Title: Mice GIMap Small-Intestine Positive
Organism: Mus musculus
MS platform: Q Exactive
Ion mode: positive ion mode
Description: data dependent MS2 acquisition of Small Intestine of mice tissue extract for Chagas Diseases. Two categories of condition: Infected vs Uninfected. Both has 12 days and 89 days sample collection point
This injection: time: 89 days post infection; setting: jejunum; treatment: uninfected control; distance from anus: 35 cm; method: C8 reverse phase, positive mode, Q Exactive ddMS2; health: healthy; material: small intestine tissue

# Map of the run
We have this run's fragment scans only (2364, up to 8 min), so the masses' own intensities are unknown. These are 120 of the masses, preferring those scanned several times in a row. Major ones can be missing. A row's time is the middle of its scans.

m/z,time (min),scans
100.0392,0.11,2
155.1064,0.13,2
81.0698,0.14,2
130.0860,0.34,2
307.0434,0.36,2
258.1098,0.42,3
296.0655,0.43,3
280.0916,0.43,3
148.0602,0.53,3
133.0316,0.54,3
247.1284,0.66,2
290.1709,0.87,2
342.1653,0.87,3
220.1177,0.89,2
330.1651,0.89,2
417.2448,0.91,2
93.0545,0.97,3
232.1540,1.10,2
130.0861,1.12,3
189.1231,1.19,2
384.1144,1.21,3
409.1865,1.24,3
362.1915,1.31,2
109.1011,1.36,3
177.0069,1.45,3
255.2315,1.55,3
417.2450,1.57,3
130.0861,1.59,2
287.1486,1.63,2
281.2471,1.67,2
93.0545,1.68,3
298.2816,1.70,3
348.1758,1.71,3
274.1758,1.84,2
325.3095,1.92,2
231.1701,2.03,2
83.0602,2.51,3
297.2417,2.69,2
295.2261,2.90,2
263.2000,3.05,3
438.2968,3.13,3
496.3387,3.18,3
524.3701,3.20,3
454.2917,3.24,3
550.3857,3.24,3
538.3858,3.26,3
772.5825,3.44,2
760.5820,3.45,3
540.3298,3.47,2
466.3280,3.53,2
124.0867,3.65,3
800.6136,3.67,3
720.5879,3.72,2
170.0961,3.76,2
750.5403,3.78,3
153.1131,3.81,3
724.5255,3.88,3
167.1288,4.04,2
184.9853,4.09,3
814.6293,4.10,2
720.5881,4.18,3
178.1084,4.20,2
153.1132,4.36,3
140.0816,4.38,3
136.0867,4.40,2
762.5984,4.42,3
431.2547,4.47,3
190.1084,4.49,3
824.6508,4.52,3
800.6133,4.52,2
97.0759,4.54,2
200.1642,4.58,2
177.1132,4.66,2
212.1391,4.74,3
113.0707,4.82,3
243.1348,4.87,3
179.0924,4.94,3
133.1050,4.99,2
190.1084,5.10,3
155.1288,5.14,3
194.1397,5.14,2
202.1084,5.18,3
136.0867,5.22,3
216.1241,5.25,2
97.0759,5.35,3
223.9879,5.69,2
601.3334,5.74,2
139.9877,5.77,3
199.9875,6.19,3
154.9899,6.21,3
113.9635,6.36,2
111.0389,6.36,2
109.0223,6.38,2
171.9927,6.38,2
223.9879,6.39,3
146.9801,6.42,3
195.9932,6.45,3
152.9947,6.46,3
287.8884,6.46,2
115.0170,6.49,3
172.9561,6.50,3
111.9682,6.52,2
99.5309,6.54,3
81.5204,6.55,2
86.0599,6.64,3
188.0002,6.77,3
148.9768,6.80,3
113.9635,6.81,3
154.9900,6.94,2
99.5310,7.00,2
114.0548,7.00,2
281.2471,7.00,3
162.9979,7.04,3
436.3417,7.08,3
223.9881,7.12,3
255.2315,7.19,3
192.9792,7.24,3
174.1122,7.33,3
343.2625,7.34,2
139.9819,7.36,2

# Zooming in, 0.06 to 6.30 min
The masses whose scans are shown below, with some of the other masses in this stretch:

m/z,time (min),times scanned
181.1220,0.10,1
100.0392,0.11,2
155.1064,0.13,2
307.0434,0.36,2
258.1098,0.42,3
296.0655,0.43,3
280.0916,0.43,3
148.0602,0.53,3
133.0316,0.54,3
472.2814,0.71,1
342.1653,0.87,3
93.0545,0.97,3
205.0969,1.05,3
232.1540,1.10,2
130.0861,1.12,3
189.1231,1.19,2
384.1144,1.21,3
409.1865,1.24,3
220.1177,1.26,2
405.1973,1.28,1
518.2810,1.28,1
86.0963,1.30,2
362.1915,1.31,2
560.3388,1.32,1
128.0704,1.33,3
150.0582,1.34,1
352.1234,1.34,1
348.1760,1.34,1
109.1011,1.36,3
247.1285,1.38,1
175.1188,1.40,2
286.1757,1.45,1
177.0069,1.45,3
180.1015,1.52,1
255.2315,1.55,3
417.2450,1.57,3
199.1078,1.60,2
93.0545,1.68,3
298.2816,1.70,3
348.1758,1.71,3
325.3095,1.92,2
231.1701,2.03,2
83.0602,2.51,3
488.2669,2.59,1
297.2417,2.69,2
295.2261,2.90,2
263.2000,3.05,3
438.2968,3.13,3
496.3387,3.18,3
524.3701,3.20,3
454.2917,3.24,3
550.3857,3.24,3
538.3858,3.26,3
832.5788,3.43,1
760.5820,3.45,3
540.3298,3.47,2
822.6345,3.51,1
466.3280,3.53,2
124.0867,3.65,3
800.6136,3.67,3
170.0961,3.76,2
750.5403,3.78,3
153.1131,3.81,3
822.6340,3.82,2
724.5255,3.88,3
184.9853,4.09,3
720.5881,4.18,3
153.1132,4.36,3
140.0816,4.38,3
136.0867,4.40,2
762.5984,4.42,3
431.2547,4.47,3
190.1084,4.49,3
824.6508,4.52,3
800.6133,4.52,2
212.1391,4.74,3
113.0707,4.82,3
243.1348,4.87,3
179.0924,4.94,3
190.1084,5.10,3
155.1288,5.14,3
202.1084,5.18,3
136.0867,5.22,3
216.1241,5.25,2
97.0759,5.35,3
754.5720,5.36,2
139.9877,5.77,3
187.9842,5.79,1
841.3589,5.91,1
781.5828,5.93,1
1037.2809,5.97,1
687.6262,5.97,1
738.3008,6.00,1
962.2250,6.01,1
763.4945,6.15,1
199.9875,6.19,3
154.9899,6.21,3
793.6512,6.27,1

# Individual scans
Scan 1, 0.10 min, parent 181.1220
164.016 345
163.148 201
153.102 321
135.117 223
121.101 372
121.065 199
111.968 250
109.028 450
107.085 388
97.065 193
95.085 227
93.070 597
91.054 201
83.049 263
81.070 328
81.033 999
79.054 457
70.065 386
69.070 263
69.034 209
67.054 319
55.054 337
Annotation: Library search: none. No formula scored well. Neutral losses: CH2O2 to 135.117, C2H4O2 to 121.101. Low-mass fragments fit 153.102 C8H13N2O+, 135.117 C10H15+, 121.101 C9H13+, 121.065 C8H9O+, 109.028 C6H5O2+, 107.085 C8H11+, 97.065 C6H9O+, 95.085 C7H11+, 93.070 C7H9+, 91.054 C7H7+, 83.049 C5H7O+, 81.070 C6H9+, 81.033 C5H5O+, 79.054 C6H7+, 69.070 C5H9+, 69.034 C4H5O+, 67.054 C5H7+, 55.054 C4H7+. Often a marker: 91.054 (benzyl or tropylium); isomers are possible.

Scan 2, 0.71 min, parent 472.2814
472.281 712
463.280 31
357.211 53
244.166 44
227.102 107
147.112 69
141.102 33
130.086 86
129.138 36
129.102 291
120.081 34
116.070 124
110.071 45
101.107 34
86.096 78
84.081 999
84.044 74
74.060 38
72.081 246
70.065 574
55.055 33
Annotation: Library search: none. No formula scored well. Low-mass fragments fit 147.112 C6H15N2O2+, 130.086 C6H12NO2+, 129.102 C6H13N2O+, 116.070 C5H10NO2+, 86.096 C5H12N+, 84.081 C5H10N+, 84.044 C4H6NO+, 72.081 C4H10N+, 70.065 C4H8N+. Often a marker: 84.081 (lysine or pipecolate immonium), 70.065 (proline immonium); isomers are possible.

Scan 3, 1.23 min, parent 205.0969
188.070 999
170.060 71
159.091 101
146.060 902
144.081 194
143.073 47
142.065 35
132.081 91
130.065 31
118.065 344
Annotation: [M+H]+, C11H12N2O2, NC(Cc1c[nH]c2ccccc12)C(=O)O, Tryptophan [level 2].
Peak formulas, by exact mass: 188.070 C11H10NO2+ | 170.060 C11H8NO+ | 159.091 C10H11N2+ tryptophan immonium | 146.060 C9H8NO+ | 144.081 C10H10N+ | 142.065 C10H8N+ | 132.081 C9H10N+ | 130.065 C9H8N+ indolylmethyl (quinolinium) | 118.065 C8H8N+

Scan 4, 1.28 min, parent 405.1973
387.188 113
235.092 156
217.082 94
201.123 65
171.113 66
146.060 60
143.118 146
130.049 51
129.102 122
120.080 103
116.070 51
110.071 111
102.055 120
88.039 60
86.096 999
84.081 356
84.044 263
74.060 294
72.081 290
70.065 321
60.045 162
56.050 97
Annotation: C16H29N4O8+; most likely C16H28N4O8 as [M+H]+. No structure assigned. Class: Polypeptides.
Peak formulas, by exact mass: 387.188 C16H27N4O7+ | 235.092 C8H15N2O6+ | 217.082 C8H13N2O5+ | 201.123 C9H17N2O3+ | 171.113 C8H15N2O2+ | 146.060 C9H8NO+ | 143.118 C7H15N2O+ | 130.049 C5H8NO3+ | 129.102 C6H13N2O+ | 120.080 C8H10N+ | 116.070 C5H10NO2+ | 110.071 C5H8N3+ | 102.055 C4H8NO2+ | 88.039 C3H6NO2+ | 86.096 C5H12N+ | 84.081 C5H10N+ | 84.044 C4H6NO+ | 74.060 C3H8NO+ | 72.081 C4H10N+ | 70.065 C4H8N+ | 60.045 C2H6NO+ | 56.050 C3H6N+

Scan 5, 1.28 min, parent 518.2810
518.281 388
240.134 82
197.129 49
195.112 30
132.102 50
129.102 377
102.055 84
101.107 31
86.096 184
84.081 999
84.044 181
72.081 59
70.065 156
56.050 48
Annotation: Composition C22H40N5O9+; not identified further.
Peak formulas, by exact mass: 518.281 C22H40N5O9+ (precursor) | 240.134 C11H18N3O3+ | 197.129 C10H17N2O2+ | 132.102 C6H14NO2+ | 129.102 C6H13N2O+ | 102.055 C4H8NO2+ | 86.096 C5H12N+ | 84.081 C5H10N+ | 84.044 C4H6NO+ | 72.081 C4H10N+ | 70.065 C4H8N+ | 56.050 C3H6N+

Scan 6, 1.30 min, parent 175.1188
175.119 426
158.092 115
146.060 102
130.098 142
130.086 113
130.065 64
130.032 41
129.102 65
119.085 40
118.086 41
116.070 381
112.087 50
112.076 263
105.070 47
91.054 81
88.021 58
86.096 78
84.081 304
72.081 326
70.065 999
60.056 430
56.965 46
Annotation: C6H15N4O2+; most likely C6H14N4O2 as [M+H]+. No structure assigned.
Peak formulas, by exact mass: 175.119 C6H15N4O2+ (precursor) | 158.092 C6H12N3O2+ | 130.098 C5H12N3O+ | 118.086 C5H12NO2+ | 116.070 C5H10NO2+ | 112.087 C5H10N3+ | 86.096 C5H12N+ | 84.081 C5H10N+ | 72.081 C4H10N+ | 70.065 C4H8N+
Structure candidates for C6H14N4O2 [M+H]+, most likely first: Arginine, NC(N)=NCCCC(N)C(=O)O 0.43 | none of these 0.57

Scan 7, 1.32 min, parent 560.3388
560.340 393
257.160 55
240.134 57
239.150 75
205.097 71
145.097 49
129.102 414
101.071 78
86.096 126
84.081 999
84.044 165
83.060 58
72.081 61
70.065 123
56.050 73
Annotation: Composition C24H46N7O8+; not identified further. Class: Carboxylic acids and derivatives.
Peak formulas, by exact mass: 560.340 C24H46N7O8+ (precursor) | 257.160 C11H21N4O3+ | 240.134 C11H18N3O3+ | 239.150 C11H19N4O2+ | 205.097 C11H13N2O2+ | 145.097 C6H13N2O2+ | 129.102 C6H13N2O+ | 101.071 C4H9N2O+ | 86.096 C5H12N+ | 84.081 C5H10N+ | 84.044 C4H6NO+ | 83.060 C4H7N2+ | 72.081 C4H10N+ | 70.065 C4H8N+ | 56.050 C3H6N+

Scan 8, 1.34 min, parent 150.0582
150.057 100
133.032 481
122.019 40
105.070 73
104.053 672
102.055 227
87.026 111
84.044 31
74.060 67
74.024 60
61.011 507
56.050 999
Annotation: Methionine, C5H11NO2S, [M+H]+, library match (level 2). SMILES CSCCC(N)C(=O)O.
Peak formulas, by exact mass: 150.057 C5H12NO2S+ (precursor) | 133.032 C5H9O2S+ | 104.053 C4H10NS+ | 102.055 C4H8NO2+ | 87.026 C4H7S+ | 84.044 C4H6NO+ | 74.060 C3H8NO+ | 74.024 C2H4NO2+ | 61.011 C2H5S+ | 56.050 C3H6N+

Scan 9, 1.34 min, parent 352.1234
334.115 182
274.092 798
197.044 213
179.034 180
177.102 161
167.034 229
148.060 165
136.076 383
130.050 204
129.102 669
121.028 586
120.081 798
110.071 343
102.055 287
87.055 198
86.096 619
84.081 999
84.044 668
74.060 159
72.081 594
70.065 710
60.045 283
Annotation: C13H22NO10+; most likely C13H21NO10 as [M+H]+. No structure assigned.
Peak formulas, by exact mass: 274.092 C11H16NO7+ | 179.034 C9H7O4+ | 167.034 C8H7O4+ | 148.060 C5H10NO4+ | 136.076 C8H10NO+ | 130.050 C5H8NO3+ | 121.028 C7H5O2+ | 120.081 C8H10N+ | 102.055 C4H8NO2+ | 86.096 C5H12N+ | 84.081 C5H10N+ | 84.044 C4H6NO+ | 74.060 C3H8NO+ | 72.081 C4H10N+ | 70.065 C4H8N+ | 60.045 C2H6NO+
Structure candidates for C13H21NO10 [M+H]+, most likely first: N-Acetyl-9-O-acetylneuraminic acid, CC(=O)NC1C(O)CC(O)(C(=O)O)OC1C(O)C(O)COC(C)=O 0.25 | CC(=O)NC1C(OC(C)=O)CC(O)(C(=O)O)OC1C(O)C(O)CO 0.11 | 7-O-Acetyl-N-acetylneuraminic acid, CC(=O)NC1C(O)CC(O)(C(=O)O)OC1C(OC(C)=O)C(O)CO 0.11 | CC(=O)NC1C(O)CC(O)(C(=O)O)OC1C(O)C(CO)OC(C)=O 0.04 | CC(=O)NC(C(O)CC(=O)C(=O)O)C(O)C(O)C(O)COC(C)=O 0.04 | none of these 0.45

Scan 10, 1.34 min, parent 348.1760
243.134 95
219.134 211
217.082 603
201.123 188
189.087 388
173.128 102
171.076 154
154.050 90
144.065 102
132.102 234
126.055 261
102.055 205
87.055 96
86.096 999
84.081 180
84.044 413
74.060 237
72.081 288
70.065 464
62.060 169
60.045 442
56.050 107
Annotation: C14H26N3O7+; most likely C14H25N3O7 as [M+H]+. No structure assigned.
Peak formulas, by exact mass: 243.134 C11H19N2O4+ | 219.134 C9H19N2O4+ | 217.082 C8H13N2O5+ | 201.123 C9H17N2O3+ | 189.087 C7H13N2O4+ | 173.128 C8H17N2O2+ | 171.076 C7H11N2O3+ | 154.050 C7H8NO3+ | 144.065 C6H10NO3+ | 132.102 C6H14NO2+ | 126.055 C6H8NO2+ | 102.055 C4H8NO2+ | 87.055 C3H7N2O+ | 86.096 C5H12N+ | 84.081 C5H10N+ | 84.044 C4H6NO+ | 74.060 C3H8NO+ | 72.081 C4H10N+ | 70.065 C4H8N+ | 62.060 C2H8NO+ | 60.045 C2H6NO+ | 56.050 C3H6N+

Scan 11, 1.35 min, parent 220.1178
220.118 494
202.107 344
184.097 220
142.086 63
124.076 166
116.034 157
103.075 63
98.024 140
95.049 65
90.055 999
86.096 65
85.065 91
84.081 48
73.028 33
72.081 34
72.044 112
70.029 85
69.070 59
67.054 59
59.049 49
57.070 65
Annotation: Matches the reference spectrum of pantothenic acid. Formula C9H17NO5, ion [M+H]+, structure CC(C)(CO)C(O)C(=O)NCCC(=O)O.
Peak formulas, by exact mass: 220.118 C9H18NO5+ (precursor) | 202.107 C9H16NO4+ | 184.097 C9H14NO3+ | 142.086 C7H12NO2+ | 124.076 C7H10NO+ | 116.034 C4H6NO3+ | 103.075 C5H11O2+ | 98.024 C4H4NO2+ | 95.049 C6H7O+ | 90.055 C3H8NO2+ | 86.096 C5H12N+ | 85.065 C5H9O+ | 73.028 C3H5O2+ | 72.044 C3H6NO+ | 70.029 C3H4NO+ | 69.070 C5H9+ | 67.054 C5H7+ | 59.049 C3H7O+ | 57.070 C4H9+

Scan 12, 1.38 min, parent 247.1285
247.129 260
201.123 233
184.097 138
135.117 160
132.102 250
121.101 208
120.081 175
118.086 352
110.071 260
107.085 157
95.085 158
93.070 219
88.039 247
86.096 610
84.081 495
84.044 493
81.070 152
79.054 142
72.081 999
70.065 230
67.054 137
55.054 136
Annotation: C10H19N2O5+; most likely C10H18N2O5 as [M+H]+. No structure assigned.
Peak formulas, by exact mass: 247.129 C10H19N2O5+ (precursor) | 201.123 C9H17N2O3+ | 184.097 C9H14NO3+ | 132.102 C6H14NO2+ | 121.101 C9H13+ | 120.081 C8H10N+ | 118.086 C5H12NO2+ | 107.085 C8H11+ | 95.085 C7H11+ | 93.070 C7H9+ | 88.039 C3H6NO2+ | 86.096 C5H12N+ | 84.081 C5H10N+ | 84.044 C4H6NO+ | 81.070 C6H9+ | 79.054 C6H7+ | 72.081 C4H10N+ | 70.065 C4H8N+ | 67.054 C5H7+ | 55.054 C4H7+
Structure candidates for C10H18N2O5 [M+H]+, most likely first: gamma-glutamylvaline, CC(C)C(NC(=O)CCC(N)C(=O)O)C(=O)O 0.25 | H-glu-val-oh, CC(C)C(NC(=O)C(N)CCC(=O)O)C(=O)O 0.07 | Asp-Ile, CCC(C)C(NC(=O)C(N)CC(=O)O)C(=O)O 0.05 | 2-amino-5-[[(1S)-1-carboxybutyl]amino]-5-oxopentanoic acid, CCCC(NC(=O)CCC(N)C(=O)O)C(=O)O 0.04 | none of these 0.59

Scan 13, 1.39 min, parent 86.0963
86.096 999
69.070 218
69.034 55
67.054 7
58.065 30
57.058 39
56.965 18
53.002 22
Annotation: Composition C5H12N+; not identified further. May be an in-source fragment.
Peak formulas, by exact mass: 86.096 C5H12N+ (precursor) | 69.070 C5H9+ | 58.065 C3H8N+

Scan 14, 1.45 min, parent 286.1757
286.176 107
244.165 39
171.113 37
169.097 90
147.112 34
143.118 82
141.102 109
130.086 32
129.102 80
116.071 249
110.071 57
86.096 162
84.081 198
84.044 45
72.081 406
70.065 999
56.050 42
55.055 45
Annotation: C13H24N3O4+; most likely C13H23N3O4 as [M+H]+. No structure assigned.
Peak formulas, by exact mass: 286.176 C13H24N3O4+ (precursor) | 169.097 C8H13N2O2+ | 143.118 C7H15N2O+ | 141.102 C7H13N2O+ | 129.102 C6H13N2O+ | 116.071 C5H10NO2+ | 110.071 C5H8N3+ | 86.096 C5H12N+ | 84.081 C5H10N+ | 84.044 C4H6NO+ | 72.081 C4H10N+ | 70.065 C4H8N+ | 56.050 C3H6N+ | 55.055 C4H7+

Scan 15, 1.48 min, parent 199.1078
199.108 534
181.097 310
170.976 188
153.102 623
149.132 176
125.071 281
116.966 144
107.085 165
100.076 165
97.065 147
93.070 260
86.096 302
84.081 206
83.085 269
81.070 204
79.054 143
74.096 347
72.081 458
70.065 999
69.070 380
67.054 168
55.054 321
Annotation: Composition C9H15N2O3+; not identified further.
Peak formulas, by exact mass: 199.108 C9H15N2O3+ (precursor) | 181.097 C9H13N2O2+ | 153.102 C8H13N2O+ | 125.071 C6H9N2O+ | 107.085 C8H11+ | 100.076 C5H10NO+ | 97.065 C6H9O+ | 93.070 C7H9+ | 86.096 C5H12N+ | 84.081 C5H10N+ | 83.085 C6H11+ | 81.070 C6H9+ | 79.054 C6H7+ | 74.096 C4H12N+ | 72.081 C4H10N+ | 70.065 C4H8N+ | 69.070 C5H9+ | 67.054 C5H7+ | 55.054 C4H7+
Structure candidates for C9H14N2O3 [M+H]+, most likely first: O=C1NC(CCO)C(=O)N2CCCC12 0.10 | none of these 0.90

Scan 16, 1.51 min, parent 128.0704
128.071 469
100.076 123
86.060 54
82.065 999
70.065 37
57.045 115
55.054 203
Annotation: Composition C6H10NO2+; not identified further.
Peak formulas, by exact mass: 128.071 C6H10NO2+ (precursor) | 100.076 C5H10NO+ | 86.060 C4H8NO+ | 82.065 C5H8N+ | 55.054 C4H7+

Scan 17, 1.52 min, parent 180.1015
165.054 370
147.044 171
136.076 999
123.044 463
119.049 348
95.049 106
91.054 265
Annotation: Composition C10H14NO2+; not identified further.
Peak formulas, by exact mass: 136.076 C8H10NO+ | 123.044 C7H7O2+ | 119.049 C8H7O+ | 95.049 C6H7O+ | 91.054 C7H7+

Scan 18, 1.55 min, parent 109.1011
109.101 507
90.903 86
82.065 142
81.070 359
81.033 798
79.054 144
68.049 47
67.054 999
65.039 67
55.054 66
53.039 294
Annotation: Composition C8H13+; not identified further. May be an in-source fragment.
Peak formulas, by exact mass: 109.101 C8H13+ (precursor) | 81.070 C6H9+ | 79.054 C6H7+ | 67.054 C5H7+ | 65.039 C5H5+ | 55.054 C4H7+ | 53.039 C4H5+

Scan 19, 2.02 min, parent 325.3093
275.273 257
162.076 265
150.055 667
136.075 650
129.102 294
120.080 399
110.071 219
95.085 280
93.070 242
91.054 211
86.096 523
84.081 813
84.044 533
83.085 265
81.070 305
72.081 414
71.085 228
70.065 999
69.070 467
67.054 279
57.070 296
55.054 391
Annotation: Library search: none. No formula scored well. Low-mass fragments fit 120.080 C8H10N+, 110.071 C5H8N3+, 95.085 C7H11+, 93.070 C7H9+, 91.054 C7H7+, 86.096 C5H12N+, 84.081 C5H10N+, 84.044 C4H6NO+, 83.085 C6H11+, 81.070 C6H9+, 72.081 C4H10N+, 71.085 C5H11+, 70.065 C4H8N+, 69.070 C5H9+, 67.054 C5H7+, 57.070 C4H9+, 55.054 C4H7+. Often a marker: 120.080 (phenylalanine immonium), 110.071 (histidine immonium), 91.054 (benzyl or tropylium); isomers are possible.

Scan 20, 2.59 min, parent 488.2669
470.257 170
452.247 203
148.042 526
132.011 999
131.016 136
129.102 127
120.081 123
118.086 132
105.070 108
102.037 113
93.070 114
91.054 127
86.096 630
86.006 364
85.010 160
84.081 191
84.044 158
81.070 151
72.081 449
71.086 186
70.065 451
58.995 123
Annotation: Tentative composition C24H42NO7S+.
Peak formulas, by exact mass: 470.257 C24H40NO6S+ | 452.247 C24H38NO5S+ | 148.042 C5H10NO2S+ | 132.011 C4H6NO2S+ | 131.016 C5H7O2S+ | 120.081 C8H10N+ | 118.086 C5H12NO2+ | 105.070 C8H9+ | 102.037 C4H8NS+ | 93.070 C7H9+ | 91.054 C7H7+ | 86.096 C5H12N+ | 86.006 C3H4NS+ | 85.010 C4H5S+ | 84.081 C5H10N+ | 84.044 C4H6NO+ | 81.070 C6H9+ | 72.081 C4H10N+ | 71.086 C5H11+ | 70.065 C4H8N+ | 58.995 C2H3S+

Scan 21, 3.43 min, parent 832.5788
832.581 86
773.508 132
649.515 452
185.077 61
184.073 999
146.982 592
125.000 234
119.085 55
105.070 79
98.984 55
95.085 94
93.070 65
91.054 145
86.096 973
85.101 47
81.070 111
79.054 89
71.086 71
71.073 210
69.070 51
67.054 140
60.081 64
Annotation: Tentative composition C46H84NNaO8P+.
Peak formulas, by exact mass: 832.581 C46H84NNaO8P+ (precursor) | 773.508 C43H75NaO8P+ | 146.982 C2H5NaO4P+ | 119.085 C9H11+ | 105.070 C8H9+ | 95.085 C7H11+ | 93.070 C7H9+ | 91.054 C7H7+ | 86.096 C5H12N+ | 85.101 C6H13+ | 81.070 C6H9+ | 79.054 C6H7+ | 71.086 C5H11+ | 69.070 C5H9+ | 67.054 C5H7+ | 60.081 C3H10N+

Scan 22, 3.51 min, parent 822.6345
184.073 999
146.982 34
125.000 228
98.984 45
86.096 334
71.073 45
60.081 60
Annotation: Probably PC O-40:5, C48H88NO7P, as [M+H]+.
Peak formulas, by exact mass: 184.073 C5H15NO4P+ | 125.000 C2H6O4P+ | 98.984 H4O4P+ | 86.096 C5H12N+ | 60.081 C3H10N+

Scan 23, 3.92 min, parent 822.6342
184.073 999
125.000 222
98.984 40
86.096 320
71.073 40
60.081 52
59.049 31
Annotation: Probably PC O-40:5, C48H88NO7P, as [M+H]+.
Peak formulas, by exact mass: 184.073 C5H15NO4P+ | 125.000 C2H6O4P+ | 86.096 C5H12N+ | 60.081 C3H10N+

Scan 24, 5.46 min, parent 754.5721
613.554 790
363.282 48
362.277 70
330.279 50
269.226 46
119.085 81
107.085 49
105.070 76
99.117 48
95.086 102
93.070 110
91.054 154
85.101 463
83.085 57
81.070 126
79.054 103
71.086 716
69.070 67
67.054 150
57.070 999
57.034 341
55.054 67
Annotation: Tentative composition C43H81NO7P+. Class: Glycerophospholipids.
Peak formulas, by exact mass: 613.554 C41H73O3+ | 330.279 C22H36NO+ | 269.226 C20H29+ | 119.085 C9H11+ | 107.085 C8H11+ | 105.070 C8H9+ | 99.117 C7H15+ | 95.086 C7H11+ | 93.070 C7H9+ | 91.054 C7H7+ | 85.101 C6H13+ | 83.085 C6H11+ | 81.070 C6H9+ | 79.054 C6H7+ | 71.086 C5H11+ | 69.070 C5H9+ | 67.054 C5H7+ | 57.070 C4H9+ | 57.034 C3H5O+ | 55.054 C4H7+

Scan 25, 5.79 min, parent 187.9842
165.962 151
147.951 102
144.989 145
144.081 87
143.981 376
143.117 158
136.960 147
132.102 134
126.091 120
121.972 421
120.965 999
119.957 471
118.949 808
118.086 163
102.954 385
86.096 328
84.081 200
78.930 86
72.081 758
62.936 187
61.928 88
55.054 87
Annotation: Reads as inorganic or metal-containing ion.

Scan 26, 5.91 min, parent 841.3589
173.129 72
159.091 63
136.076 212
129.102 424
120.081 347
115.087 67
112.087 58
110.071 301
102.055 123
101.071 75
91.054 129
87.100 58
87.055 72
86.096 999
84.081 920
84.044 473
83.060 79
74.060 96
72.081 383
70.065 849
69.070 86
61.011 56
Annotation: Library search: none. No formula scored well. Low-mass fragments fit 173.129 C8H17N2O2+, 159.091 C10H11N2+, 136.076 C8H10NO+, 129.102 C6H13N2O+, 120.081 C8H10N+, 115.087 C5H11N2O+, 112.087 C5H10N3+, 110.071 C5H8N3+, 102.055 C4H8NO2+, 101.071 C4H9N2O+, 91.054 C7H7+, 87.055 C3H7N2O+, 86.096 C5H12N+, 84.081 C5H10N+, 84.044 C4H6NO+, 83.060 C4H7N2+, 74.060 C3H8NO+, 72.081 C4H10N+, 70.065 C4H8N+, 69.070 C5H9+. Often a marker: 136.076 (tyrosine immonium), 120.081 (phenylalanine immonium), 110.071 (histidine immonium); isomers are possible.

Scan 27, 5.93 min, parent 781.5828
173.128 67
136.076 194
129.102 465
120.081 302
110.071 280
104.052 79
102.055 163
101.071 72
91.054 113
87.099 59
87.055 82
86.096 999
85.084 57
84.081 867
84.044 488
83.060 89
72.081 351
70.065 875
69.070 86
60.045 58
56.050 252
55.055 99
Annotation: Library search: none. No formula scored well. Low-mass fragments fit 136.076 C8H10NO+, 129.102 C6H13N2O+, 120.081 C8H10N+, 110.071 C5H8N3+, 102.055 C4H8NO2+, 101.071 C4H9N2O+, 91.054 C7H7+, 87.055 C3H7N2O+, 86.096 C5H12N+, 84.081 C5H10N+, 84.044 C4H6NO+, 83.060 C4H7N2+, 72.081 C4H10N+, 70.065 C4H8N+, 69.070 C5H9+, 60.045 C2H6NO+, 56.050 C3H6N+, 55.055 C4H7+. Often a marker: 136.076 (tyrosine immonium), 120.081 (phenylalanine immonium), 110.071 (histidine immonium); isomers are possible.

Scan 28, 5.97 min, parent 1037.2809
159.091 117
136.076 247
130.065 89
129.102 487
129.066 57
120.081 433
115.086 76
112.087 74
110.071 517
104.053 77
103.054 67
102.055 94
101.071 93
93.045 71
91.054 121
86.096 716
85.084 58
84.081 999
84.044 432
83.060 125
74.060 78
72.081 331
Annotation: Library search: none. No formula scored well. Low-mass fragments fit 159.091 C10H11N2+, 136.076 C8H10NO+, 130.065 C9H8N+, 129.102 C6H13N2O+, 129.066 C5H9N2O2+, 120.081 C8H10N+, 115.086 C5H11N2O+, 112.087 C5H10N3+, 110.071 C5H8N3+, 103.054 C8H7+, 102.055 C4H8NO2+, 101.071 C4H9N2O+, 93.045 C5H5N2+, 91.054 C7H7+, 86.096 C5H12N+, 84.081 C5H10N+, 84.044 C4H6NO+, 83.060 C4H7N2+, 74.060 C3H8NO+, 72.081 C4H10N+. Often a marker: 136.076 (tyrosine immonium), 120.081 (phenylalanine immonium), 110.071 (histidine immonium); isomers are possible.

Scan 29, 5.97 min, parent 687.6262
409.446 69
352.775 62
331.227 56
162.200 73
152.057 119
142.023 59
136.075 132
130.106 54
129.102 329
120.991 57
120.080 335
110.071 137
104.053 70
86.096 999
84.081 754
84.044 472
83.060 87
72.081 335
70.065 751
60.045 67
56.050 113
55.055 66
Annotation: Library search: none. No formula scored well. Low-mass fragments fit 136.075 C8H10NO+, 129.102 C6H13N2O+, 120.080 C8H10N+, 110.071 C5H8N3+, 86.096 C5H12N+, 84.081 C5H10N+, 84.044 C4H6NO+, 83.060 C4H7N2+, 72.081 C4H10N+, 70.065 C4H8N+, 60.045 C2H6NO+, 56.050 C3H6N+, 55.055 C4H7+. Often a marker: 120.080 (phenylalanine immonium), 86.096 (leucine or isoleucine immonium), 84.081 (lysine or pipecolate immonium); isomers are possible.

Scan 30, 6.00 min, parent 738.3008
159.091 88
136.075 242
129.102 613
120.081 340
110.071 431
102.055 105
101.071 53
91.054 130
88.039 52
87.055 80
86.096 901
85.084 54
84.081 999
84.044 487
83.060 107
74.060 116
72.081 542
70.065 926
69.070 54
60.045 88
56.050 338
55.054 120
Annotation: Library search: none. Ranked ion formulas (unconfirmed): C41H44N3O10+ 0.12. Low-mass fragments fit 159.091 C10H11N2+, 136.075 C8H10NO+, 129.102 C6H13N2O+, 120.081 C8H10N+, 110.071 C5H8N3+, 102.055 C4H8NO2+, 101.071 C4H9N2O+, 91.054 C7H7+, 88.039 C3H6NO2+, 87.055 C3H7N2O+, 86.096 C5H12N+, 84.081 C5H10N+, 84.044 C4H6NO+, 83.060 C4H7N2+, 74.060 C3H8NO+, 72.081 C4H10N+, 70.065 C4H8N+, 69.070 C5H9+, 60.045 C2H6NO+, 56.050 C3H6N+, 55.054 C4H7+. Often a marker: 136.075 (tyrosine immonium), 120.081 (phenylalanine immonium), 110.071 (histidine immonium); isomers are possible.

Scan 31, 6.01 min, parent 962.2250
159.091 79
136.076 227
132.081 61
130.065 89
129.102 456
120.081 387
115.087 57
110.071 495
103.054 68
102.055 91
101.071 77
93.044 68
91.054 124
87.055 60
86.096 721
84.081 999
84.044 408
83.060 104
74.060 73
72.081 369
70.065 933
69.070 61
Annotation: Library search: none. No formula scored well. Low-mass fragments fit 159.091 C10H11N2+, 136.076 C8H10NO+, 132.081 C9H10N+, 130.065 C9H8N+, 129.102 C6H13N2O+, 120.081 C8H10N+, 115.087 C5H11N2O+, 110.071 C5H8N3+, 103.054 C8H7+, 102.055 C4H8NO2+, 101.071 C4H9N2O+, 93.044 C5H5N2+, 91.054 C7H7+, 87.055 C3H7N2O+, 86.096 C5H12N+, 84.081 C5H10N+, 84.044 C4H6NO+, 83.060 C4H7N2+, 74.060 C3H8NO+, 72.081 C4H10N+, 70.065 C4H8N+, 69.070 C5H9+. Often a marker: 136.076 (tyrosine immonium), 120.081 (phenylalanine immonium), 110.071 (histidine immonium); isomers are possible.

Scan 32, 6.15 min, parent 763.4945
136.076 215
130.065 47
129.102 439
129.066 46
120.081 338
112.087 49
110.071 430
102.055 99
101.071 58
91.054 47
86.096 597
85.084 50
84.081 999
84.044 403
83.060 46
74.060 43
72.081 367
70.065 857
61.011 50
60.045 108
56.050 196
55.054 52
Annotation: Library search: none. No formula scored well. Low-mass fragments fit 136.076 C8H10NO+, 129.102 C6H13N2O+, 120.081 C8H10N+, 110.071 C5H8N3+, 102.055 C4H8NO2+, 101.071 C4H9N2O+, 86.096 C5H12N+, 84.081 C5H10N+, 84.044 C4H6NO+, 72.081 C4H10N+, 70.065 C4H8N+, 60.045 C2H6NO+, 56.050 C3H6N+, 55.054 C4H7+. Often a marker: 136.076 (tyrosine immonium), 120.081 (phenylalanine immonium), 110.071 (histidine immonium); isomers are possible.

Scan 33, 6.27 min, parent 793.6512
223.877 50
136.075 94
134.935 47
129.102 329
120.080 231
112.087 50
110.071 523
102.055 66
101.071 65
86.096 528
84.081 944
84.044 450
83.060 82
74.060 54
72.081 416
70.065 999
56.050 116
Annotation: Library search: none. No formula scored well. Low-mass fragments fit 136.075 C8H10NO+, 129.102 C6H13N2O+, 120.080 C8H10N+, 110.071 C5H8N3+, 102.055 C4H8NO2+, 101.071 C4H9N2O+, 86.096 C5H12N+, 84.081 C5H10N+, 84.044 C4H6NO+, 83.060 C4H7N2+, 74.060 C3H8NO+, 72.081 C4H10N+, 70.065 C4H8N+, 56.050 C3H6N+. Often a marker: 120.080 (phenylalanine immonium), 110.071 (histidine immonium), 86.096 (leucine or isoleucine immonium); isomers are possible.

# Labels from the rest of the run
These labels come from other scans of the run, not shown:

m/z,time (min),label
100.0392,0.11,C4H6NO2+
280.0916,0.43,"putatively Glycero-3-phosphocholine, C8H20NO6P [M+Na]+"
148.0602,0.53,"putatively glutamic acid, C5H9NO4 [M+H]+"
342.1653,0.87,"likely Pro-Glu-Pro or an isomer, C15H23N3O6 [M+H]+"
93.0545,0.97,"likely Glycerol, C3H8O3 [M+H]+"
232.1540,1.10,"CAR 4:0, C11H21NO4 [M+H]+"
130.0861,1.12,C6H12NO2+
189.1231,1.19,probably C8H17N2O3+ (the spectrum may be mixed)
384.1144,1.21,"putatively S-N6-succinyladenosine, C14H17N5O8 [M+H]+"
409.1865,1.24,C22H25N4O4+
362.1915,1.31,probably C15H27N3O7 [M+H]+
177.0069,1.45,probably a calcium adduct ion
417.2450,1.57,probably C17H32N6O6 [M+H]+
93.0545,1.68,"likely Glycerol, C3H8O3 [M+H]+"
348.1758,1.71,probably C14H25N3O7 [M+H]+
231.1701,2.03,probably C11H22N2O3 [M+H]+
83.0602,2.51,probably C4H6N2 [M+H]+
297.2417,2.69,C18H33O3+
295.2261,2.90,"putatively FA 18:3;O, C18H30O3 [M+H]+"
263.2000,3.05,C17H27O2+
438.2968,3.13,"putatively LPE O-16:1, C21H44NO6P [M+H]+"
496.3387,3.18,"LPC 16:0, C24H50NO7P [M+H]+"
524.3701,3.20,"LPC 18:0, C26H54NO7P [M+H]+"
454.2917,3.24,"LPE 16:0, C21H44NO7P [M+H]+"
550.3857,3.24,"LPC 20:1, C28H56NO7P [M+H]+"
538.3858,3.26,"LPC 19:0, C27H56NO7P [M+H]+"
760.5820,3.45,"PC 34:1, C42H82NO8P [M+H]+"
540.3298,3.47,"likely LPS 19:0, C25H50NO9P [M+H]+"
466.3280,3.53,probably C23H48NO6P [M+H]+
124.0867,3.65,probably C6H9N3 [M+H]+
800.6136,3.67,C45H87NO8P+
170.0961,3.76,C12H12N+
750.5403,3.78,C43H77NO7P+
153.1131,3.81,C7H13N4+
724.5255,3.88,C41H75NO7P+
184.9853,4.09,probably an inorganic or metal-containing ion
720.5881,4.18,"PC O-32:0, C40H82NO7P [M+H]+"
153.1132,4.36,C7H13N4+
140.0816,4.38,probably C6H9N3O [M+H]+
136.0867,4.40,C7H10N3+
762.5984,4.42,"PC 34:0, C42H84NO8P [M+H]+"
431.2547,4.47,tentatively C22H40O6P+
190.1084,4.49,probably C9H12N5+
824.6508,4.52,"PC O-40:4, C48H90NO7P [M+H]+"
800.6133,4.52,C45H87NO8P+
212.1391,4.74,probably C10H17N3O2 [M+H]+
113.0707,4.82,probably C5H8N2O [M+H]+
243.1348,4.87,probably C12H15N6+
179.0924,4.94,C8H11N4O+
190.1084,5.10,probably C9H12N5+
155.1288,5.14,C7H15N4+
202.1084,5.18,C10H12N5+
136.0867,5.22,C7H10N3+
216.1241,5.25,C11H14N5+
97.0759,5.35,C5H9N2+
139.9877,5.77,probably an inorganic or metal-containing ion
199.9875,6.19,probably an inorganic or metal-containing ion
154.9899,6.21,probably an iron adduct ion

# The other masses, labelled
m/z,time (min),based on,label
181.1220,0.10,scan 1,not assigned
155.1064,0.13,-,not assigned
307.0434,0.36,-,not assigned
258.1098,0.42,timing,probably [M+H]+ of the molecule that gives 280.0916 (putatively Glycero-3-phosphocholine)
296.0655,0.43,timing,probably [M+K]+ of the molecule that gives 280.0916 (putatively Glycero-3-phosphocholine)
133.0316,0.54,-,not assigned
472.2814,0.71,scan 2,not assigned
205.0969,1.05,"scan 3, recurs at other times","putatively Tryptophan, C11H12N2O2 [M+H]+ (perhaps background, or a peak's tail)"
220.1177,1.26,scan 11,"putatively pantothenic acid, C9H17NO5 [M+H]+"
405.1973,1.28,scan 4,probably C16H28N4O8 [M+H]+
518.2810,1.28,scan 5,C22H40N5O9+
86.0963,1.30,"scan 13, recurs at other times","C5H12N+ (perhaps background, or a peak's tail)"
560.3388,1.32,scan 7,C24H46N7O8+
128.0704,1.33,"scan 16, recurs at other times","C6H10NO2+ (perhaps background, or a peak's tail)"
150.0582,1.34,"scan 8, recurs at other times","putatively Methionine, C5H11NO2S [M+H]+ (perhaps background, or a peak's tail)"
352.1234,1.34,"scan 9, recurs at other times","probably C13H21NO10 [M+H]+ (perhaps background, or a peak's tail)"
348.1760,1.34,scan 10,probably C14H25N3O7 [M+H]+
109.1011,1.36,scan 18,C8H13+
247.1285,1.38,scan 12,probably C10H18N2O5 [M+H]+
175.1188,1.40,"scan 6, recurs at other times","probably C6H14N4O2 [M+H]+ (perhaps background, or a peak's tail)"
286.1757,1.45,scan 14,probably C13H23N3O4 [M+H]+
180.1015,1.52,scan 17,C10H14NO2+
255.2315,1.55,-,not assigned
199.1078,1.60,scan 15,C9H15N2O3+
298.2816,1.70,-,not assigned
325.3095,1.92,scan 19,not assigned
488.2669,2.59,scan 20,tentatively C24H42NO7S+
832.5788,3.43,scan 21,tentatively C46H84NNaO8P+
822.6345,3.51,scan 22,"likely PC O-40:5, C48H88NO7P [M+H]+"
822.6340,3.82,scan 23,"likely PC O-40:5, C48H88NO7P [M+H]+"
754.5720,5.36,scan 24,tentatively C43H81NO7P+
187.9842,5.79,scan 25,probably an inorganic or metal-containing ion
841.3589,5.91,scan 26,not assigned
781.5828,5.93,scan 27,not assigned
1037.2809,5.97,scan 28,not assigned
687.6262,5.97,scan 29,not assigned
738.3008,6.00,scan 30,not assigned
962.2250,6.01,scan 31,not assigned
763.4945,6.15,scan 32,not assigned
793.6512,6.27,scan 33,not assigned

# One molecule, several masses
- At 0.43 min, 3 masses probably come from one molecule, putatively Glycero-3-phosphocholine (C8H20NO6P): 280.0916 [M+Na]+, 258.1098 [M+H]+ and 296.0655 [M+K]+.